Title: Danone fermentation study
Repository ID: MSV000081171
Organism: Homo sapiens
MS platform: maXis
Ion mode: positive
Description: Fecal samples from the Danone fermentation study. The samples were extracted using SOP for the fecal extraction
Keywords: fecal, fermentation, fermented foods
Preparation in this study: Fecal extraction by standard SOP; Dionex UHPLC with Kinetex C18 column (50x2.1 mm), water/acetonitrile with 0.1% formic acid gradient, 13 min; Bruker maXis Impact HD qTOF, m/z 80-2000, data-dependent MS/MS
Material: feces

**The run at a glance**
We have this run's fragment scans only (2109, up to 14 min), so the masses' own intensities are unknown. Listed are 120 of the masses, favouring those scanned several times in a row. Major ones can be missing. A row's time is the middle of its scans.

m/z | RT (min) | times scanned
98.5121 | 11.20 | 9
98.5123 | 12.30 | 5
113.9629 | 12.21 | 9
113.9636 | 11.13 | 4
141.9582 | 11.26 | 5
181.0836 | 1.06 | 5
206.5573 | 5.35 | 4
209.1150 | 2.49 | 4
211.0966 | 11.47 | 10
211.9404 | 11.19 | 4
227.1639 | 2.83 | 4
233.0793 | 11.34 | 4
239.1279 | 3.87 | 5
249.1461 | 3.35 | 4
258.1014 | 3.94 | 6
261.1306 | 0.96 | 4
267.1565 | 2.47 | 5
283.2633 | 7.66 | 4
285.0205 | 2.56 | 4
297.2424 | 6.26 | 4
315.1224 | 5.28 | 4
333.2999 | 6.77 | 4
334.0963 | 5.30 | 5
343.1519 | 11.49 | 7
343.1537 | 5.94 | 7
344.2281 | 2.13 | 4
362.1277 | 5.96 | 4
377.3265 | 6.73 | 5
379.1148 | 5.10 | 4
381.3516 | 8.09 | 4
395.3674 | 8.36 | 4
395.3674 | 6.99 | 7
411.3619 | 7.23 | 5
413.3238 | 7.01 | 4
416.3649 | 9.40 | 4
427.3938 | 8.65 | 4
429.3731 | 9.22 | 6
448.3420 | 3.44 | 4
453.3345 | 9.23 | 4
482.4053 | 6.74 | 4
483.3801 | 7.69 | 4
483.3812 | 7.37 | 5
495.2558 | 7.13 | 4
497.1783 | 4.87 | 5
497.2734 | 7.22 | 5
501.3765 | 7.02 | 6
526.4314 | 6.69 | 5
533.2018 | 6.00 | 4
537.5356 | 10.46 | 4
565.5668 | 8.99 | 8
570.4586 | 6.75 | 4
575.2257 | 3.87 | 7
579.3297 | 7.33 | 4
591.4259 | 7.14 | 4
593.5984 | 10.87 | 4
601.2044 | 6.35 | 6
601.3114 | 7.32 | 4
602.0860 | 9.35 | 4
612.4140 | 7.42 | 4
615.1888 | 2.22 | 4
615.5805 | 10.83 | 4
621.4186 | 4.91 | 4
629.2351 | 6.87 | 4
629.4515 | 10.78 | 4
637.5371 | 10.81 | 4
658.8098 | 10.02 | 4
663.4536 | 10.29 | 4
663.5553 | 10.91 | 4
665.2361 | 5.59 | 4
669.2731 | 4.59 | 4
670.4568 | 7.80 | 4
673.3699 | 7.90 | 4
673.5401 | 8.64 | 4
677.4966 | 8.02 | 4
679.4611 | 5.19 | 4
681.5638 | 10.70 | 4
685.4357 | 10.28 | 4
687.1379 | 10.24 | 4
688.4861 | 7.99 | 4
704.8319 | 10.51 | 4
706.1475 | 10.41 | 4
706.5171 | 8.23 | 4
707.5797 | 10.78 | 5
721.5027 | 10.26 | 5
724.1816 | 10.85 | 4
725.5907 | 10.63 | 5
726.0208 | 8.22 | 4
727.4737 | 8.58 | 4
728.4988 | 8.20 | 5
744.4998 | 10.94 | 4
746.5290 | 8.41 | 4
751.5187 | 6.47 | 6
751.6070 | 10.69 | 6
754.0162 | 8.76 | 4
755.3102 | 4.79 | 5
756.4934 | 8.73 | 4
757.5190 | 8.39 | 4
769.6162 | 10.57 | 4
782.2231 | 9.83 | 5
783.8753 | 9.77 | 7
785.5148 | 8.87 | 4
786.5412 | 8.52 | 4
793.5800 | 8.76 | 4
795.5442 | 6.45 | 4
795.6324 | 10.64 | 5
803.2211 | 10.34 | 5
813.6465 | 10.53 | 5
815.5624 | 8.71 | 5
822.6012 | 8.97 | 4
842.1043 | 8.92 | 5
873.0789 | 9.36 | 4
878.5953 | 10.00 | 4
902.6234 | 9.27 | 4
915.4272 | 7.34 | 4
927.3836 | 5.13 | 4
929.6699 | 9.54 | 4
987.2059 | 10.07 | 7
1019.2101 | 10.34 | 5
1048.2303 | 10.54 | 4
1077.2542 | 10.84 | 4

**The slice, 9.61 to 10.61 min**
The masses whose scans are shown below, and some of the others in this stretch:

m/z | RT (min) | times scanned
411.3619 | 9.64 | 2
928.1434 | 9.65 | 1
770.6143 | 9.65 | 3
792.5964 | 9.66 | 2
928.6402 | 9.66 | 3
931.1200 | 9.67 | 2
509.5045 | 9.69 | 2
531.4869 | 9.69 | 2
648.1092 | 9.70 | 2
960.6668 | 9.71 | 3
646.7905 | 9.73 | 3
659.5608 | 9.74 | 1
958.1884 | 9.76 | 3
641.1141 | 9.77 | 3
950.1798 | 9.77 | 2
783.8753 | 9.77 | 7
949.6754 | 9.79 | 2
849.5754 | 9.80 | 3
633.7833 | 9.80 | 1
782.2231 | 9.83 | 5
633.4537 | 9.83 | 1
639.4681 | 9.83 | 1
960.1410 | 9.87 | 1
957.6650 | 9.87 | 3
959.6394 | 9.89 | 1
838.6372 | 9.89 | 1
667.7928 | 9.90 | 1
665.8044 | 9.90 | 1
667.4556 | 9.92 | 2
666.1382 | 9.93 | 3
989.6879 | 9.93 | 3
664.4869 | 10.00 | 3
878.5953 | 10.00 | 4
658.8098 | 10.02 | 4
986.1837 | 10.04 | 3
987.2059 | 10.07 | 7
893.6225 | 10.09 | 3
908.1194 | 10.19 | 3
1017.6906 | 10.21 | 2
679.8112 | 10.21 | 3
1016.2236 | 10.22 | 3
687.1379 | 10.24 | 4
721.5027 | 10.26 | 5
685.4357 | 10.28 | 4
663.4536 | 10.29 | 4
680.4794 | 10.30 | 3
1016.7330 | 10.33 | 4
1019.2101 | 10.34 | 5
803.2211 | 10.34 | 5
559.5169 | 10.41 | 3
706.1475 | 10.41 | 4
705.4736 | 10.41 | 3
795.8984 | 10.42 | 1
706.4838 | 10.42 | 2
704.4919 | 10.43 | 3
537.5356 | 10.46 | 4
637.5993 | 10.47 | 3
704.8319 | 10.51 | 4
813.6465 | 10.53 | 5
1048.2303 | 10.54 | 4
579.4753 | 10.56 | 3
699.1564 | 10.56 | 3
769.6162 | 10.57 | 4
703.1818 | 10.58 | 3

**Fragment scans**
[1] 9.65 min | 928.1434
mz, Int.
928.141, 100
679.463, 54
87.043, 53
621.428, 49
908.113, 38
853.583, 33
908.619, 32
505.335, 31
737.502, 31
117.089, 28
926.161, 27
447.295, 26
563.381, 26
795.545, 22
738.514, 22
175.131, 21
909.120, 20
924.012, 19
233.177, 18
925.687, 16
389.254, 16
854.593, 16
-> Formula: undetermined. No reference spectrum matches.

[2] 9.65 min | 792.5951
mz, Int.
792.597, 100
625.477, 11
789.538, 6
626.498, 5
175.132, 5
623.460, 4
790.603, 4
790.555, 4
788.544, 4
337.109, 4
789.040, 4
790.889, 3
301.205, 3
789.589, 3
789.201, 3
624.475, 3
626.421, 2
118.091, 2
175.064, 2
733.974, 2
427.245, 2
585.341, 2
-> Best ion formula, uncertain: C44H83NNaO9+. Another ion of the same compound would help confirm this.

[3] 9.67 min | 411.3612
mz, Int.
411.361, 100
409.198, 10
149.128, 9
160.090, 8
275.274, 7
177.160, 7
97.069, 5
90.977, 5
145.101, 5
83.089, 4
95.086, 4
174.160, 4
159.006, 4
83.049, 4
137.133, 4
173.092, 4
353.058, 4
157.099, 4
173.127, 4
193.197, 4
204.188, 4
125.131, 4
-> Best ion formula, uncertain: C29H47O+. This scan alone may not settle the call.

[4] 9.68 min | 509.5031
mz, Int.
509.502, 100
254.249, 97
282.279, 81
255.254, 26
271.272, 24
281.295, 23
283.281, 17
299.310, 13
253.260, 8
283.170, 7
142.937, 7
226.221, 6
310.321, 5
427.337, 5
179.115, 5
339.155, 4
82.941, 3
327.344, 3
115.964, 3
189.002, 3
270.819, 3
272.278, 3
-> [M+H]+ of C32H64N2O2; a weak lead is N-[2-(tetradecanoylamino)ethyl]hexadecanamide, CCCCCCCCCCCCCCCC(=O)NCCNC(=O)CCCCCCCCCCCCC or something close to it. This scan alone may not settle the call. Estimated probability 0.61.
Annotated peaks:
  254.249 = C16H32NO+
  281.295 = C18H37N2+
  282.279 = C18H36NO+
  509.502 = C32H65N2O2+ precursor

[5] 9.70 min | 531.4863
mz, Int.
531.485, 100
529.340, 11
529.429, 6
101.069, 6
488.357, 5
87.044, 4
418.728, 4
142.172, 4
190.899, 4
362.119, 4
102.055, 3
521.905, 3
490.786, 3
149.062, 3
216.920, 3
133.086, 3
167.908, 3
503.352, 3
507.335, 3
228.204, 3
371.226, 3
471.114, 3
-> Elutes with scan 4, and together they fit one molecule, C32H64N2O2, as [M+H]+ there and [M+Na]+ here. So this ion is probably C32H64N2NaO2+.

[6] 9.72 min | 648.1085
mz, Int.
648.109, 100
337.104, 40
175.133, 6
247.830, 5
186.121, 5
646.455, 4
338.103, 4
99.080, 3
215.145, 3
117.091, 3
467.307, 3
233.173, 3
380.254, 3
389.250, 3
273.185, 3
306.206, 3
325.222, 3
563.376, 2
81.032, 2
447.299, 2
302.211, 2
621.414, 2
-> Fragments with one fitting formula: 117.091 C6H13O2+, 99.080 C6H11O+. Formula: undetermined. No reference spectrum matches.

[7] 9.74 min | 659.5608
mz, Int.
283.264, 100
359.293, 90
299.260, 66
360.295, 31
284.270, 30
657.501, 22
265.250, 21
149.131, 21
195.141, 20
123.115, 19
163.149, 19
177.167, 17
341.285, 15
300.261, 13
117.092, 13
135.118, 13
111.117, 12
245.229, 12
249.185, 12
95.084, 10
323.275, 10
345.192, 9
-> Best ion formula, uncertain: C42H75O5+. This scan alone may not settle the call.

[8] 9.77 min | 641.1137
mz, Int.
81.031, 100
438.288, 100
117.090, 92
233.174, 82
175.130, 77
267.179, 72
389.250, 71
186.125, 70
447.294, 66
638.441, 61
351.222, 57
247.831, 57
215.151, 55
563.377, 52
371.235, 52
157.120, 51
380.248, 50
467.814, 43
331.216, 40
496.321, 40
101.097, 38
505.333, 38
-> Best ion formula, uncertain: C30H25O16+. This scan alone may not settle the call. Some main peaks are unassigned, so the spectrum may be mixed.

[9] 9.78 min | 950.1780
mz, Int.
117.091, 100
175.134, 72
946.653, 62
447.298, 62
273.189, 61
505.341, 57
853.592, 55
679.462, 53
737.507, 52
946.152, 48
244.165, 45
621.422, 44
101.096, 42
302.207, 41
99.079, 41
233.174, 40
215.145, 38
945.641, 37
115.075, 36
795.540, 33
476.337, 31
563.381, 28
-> Fragments with one fitting formula: 101.096 C6H13O+. Formula: undetermined. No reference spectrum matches.

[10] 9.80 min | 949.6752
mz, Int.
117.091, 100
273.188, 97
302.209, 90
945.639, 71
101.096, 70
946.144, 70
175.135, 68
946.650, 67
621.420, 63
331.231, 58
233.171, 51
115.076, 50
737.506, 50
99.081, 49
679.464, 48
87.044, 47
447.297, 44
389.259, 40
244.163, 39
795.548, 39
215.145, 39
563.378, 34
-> Fragments with one fitting formula: 115.076 C6H11O2+, 99.081 C6H11O+, 87.044 C4H7O2+. Formula: undetermined. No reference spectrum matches.

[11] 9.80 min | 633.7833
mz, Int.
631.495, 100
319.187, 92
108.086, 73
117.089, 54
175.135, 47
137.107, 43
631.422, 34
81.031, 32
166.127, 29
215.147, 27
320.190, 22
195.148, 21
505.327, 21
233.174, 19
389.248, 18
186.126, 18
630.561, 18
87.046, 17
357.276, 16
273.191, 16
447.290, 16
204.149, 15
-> Fragments with one fitting formula: 137.107 C8H13N2+. Formula: undetermined. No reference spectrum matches.

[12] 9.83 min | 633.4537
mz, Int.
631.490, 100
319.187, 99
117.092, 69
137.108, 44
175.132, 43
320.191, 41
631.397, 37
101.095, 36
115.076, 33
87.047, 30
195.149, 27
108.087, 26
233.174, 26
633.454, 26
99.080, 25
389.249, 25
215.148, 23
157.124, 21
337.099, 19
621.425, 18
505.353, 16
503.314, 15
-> Fragments with one fitting formula: 137.108 C8H13N2+, 115.076 C6H11O2+. Formula: undetermined. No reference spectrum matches.

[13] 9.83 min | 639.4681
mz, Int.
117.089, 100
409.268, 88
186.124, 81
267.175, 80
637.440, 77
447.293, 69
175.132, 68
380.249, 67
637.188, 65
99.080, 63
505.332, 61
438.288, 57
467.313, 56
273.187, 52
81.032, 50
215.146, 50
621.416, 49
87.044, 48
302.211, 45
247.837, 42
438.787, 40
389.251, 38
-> Fragments with one fitting formula: 87.044 C4H7O2+. Formula: undetermined. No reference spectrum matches.

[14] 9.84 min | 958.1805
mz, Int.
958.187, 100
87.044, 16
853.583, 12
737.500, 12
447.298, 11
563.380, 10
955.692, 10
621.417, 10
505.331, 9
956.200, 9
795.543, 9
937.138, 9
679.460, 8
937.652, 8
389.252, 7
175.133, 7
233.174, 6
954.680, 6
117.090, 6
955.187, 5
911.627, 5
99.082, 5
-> Fragments with one fitting formula: 87.044 C4H7O2+. Formula: undetermined. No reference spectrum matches.

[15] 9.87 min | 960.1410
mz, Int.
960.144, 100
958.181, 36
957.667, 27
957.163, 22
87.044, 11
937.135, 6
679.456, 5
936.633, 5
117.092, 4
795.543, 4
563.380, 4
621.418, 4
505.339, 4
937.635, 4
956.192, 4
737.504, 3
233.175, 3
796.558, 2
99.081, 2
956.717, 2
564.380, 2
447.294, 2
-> Fragments with one fitting formula: 117.092 C6H13O2+, 99.081 C6H11O+, 87.044 C4H7O2+. Formula: undetermined. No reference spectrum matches.

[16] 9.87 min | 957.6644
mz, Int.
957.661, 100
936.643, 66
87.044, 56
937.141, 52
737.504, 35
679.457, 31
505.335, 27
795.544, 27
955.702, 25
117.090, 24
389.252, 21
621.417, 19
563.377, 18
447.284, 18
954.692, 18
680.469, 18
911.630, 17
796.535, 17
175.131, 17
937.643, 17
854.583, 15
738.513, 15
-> Fragments with one fitting formula: 87.044 C4H7O2+. Formula: undetermined. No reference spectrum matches.

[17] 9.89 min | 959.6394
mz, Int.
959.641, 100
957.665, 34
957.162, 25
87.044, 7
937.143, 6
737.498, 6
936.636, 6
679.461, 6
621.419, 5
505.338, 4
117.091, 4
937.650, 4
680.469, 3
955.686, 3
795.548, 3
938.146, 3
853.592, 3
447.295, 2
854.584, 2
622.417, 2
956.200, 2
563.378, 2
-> Fragments with one fitting formula: 117.091 C6H13O2+, 87.044 C4H7O2+. Formula: undetermined. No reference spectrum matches.

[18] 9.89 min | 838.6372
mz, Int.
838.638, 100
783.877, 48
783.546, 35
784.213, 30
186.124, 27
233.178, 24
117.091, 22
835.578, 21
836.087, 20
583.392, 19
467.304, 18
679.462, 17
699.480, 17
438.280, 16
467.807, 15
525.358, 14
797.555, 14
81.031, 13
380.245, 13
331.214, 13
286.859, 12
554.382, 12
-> Best ion formula, uncertain: C46H89NNaO10+. Another ion of the same compound would help confirm this.

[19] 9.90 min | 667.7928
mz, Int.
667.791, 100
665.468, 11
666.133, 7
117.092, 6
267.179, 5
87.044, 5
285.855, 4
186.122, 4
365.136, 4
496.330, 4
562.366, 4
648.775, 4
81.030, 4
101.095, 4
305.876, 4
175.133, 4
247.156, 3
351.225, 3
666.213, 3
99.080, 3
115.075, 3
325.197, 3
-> Reads as inorganic or metal-containing ion. This scan alone may not settle the call. Estimated probability 0.71.

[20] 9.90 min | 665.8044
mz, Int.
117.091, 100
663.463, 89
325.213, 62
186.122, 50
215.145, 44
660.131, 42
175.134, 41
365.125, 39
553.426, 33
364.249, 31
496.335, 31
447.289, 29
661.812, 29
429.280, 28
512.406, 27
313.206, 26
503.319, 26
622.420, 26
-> Reads as inorganic or metal-containing ion. This scan alone may not settle the call. Estimated probability 0.78.

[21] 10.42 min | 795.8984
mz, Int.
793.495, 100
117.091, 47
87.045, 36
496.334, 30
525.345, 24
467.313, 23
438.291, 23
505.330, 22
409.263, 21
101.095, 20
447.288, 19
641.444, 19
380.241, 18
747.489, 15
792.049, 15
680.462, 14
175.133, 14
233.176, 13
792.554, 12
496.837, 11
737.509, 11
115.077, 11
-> Fragments with one fitting formula: 117.091 C6H13O2+, 87.045 C4H7O2+. Formula: undetermined. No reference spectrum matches.

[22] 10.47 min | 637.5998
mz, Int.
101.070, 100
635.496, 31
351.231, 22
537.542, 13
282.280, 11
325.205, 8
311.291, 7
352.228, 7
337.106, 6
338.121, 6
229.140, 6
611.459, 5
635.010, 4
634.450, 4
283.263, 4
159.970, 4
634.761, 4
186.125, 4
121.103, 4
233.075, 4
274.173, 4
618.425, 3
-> Reads as inorganic or metal-containing ion. This scan alone may not settle the call. Estimated probability 0.78.

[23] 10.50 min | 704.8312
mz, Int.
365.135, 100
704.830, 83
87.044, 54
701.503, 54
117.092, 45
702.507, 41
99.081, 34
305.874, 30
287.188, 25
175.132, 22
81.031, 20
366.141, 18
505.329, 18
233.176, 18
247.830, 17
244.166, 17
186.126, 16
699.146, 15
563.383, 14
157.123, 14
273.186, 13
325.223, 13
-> Fragments with one fitting formula: 157.123 C9H17O2+, 99.081 C6H11O+, 87.044 C4H7O2+. Formula: undetermined. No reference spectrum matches.

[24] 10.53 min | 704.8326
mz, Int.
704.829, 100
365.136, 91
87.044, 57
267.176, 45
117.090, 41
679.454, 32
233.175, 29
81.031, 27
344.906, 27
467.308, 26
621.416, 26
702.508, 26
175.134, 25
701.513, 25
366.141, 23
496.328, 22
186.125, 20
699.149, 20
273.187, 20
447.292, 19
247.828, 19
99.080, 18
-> Fragments with one fitting formula: 99.080 C6H11O+, 87.044 C4H7O2+. Formula: undetermined. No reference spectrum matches.

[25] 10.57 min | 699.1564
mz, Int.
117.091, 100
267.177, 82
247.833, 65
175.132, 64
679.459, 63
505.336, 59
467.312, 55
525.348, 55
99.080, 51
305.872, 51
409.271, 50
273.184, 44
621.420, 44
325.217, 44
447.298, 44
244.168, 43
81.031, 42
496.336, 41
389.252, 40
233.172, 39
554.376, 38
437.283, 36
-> Fragments with one fitting formula: 117.091 C6H13O2+. Formula: undetermined. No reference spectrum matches.

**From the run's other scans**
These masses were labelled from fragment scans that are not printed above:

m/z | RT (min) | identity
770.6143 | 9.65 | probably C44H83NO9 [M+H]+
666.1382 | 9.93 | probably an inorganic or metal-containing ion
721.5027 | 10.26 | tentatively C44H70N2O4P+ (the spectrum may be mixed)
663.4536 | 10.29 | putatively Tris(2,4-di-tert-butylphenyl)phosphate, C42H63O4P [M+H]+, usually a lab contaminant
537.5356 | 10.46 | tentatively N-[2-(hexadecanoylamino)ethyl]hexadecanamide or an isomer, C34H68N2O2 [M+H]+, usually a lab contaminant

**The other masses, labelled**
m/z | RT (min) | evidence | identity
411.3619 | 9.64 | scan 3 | tentatively C29H47O+
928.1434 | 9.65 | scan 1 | unknown
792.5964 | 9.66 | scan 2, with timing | probably [M+Na]+ of the molecule that gives 770.6143 (C44H83NO9)
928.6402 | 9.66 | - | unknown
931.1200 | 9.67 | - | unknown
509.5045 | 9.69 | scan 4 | tentatively N-[2-(tetradecanoylamino)ethyl]hexadecanamide or an isomer, C32H64N2O2 [M+H]+, usually a lab contaminant
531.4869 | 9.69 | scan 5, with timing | probably [M+Na]+ of the molecule that gives 509.5045 (C32H64N2O2), usually a lab contaminant
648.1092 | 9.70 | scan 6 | unknown
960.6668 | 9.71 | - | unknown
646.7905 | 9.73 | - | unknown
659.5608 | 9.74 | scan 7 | tentatively C42H75O5+
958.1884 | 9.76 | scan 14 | unknown
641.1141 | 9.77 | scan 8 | tentatively C30H25O16+ (the spectrum may be mixed)
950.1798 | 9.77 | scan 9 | unknown
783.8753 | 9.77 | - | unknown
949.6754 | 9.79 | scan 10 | unknown
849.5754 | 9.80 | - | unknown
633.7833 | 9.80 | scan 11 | unknown
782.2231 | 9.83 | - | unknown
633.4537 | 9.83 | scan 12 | unknown
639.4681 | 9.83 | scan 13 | unknown
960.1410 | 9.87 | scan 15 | unknown
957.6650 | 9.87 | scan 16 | unknown
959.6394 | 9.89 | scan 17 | unknown
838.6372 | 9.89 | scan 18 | tentatively C46H89NNaO10+
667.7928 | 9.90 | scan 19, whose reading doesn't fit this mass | unknown
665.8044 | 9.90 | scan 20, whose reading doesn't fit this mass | unknown
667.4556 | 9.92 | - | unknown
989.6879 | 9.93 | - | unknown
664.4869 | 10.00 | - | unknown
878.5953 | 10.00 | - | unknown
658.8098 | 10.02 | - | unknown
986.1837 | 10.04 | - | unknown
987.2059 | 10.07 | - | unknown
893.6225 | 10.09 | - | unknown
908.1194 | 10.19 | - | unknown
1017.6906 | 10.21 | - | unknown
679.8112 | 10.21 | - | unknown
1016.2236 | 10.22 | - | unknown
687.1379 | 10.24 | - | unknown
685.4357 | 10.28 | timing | probably [M+Na]+ of the molecule that gives 663.4536 (putatively Tris(2,4-di-tert-butylphenyl)phosphate), usually a lab contaminant
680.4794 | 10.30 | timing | probably [M+NH4]+ of the molecule that gives 663.4536 (putatively Tris(2,4-di-tert-butylphenyl)phosphate), usually a lab contaminant
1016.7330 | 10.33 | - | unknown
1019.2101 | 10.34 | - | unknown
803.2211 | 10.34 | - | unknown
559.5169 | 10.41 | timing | probably [M+Na]+ of the molecule that gives 537.5356 (tentatively N-[2-(hexadecanoylamino)ethyl]hexadecanamide or an isomer), usually a lab contaminant
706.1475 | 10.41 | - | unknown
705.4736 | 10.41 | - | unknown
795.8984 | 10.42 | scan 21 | unknown
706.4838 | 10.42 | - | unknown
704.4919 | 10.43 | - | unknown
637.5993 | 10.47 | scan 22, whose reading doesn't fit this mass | unknown
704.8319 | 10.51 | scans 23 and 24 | unknown
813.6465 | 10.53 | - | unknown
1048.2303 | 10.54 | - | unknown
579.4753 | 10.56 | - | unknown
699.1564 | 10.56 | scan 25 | unknown
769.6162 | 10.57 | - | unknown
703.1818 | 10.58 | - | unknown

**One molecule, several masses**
- At 9.65 min, 2 masses probably come from one molecule, C44H83NO9: 770.6143 [M+H]+ and 792.5964 [M+Na]+.
- At 9.69 min, 2 masses probably come from one molecule, tentatively N-[2-(tetradecanoylamino)ethyl]hexadecanamide or an isomer (C32H64N2O2), usually a lab contaminant: 509.5045 [M+H]+ and 531.4869 [M+Na]+.
- At 10.29 min, 3 masses probably come from one molecule, putatively Tris(2,4-di-tert-butylphenyl)phosphate (C42H63O4P), usually a lab contaminant: 663.4536 [M+H]+, 685.4357 [M+Na]+ and 680.4794 [M+NH4]+.
- At 10.46 min, 2 masses probably come from one molecule, tentatively N-[2-(hexadecanoylamino)ethyl]hexadecanamide or an isomer (C34H68N2O2), usually a lab contaminant: 537.5356 [M+H]+ and 559.5169 [M+Na]+.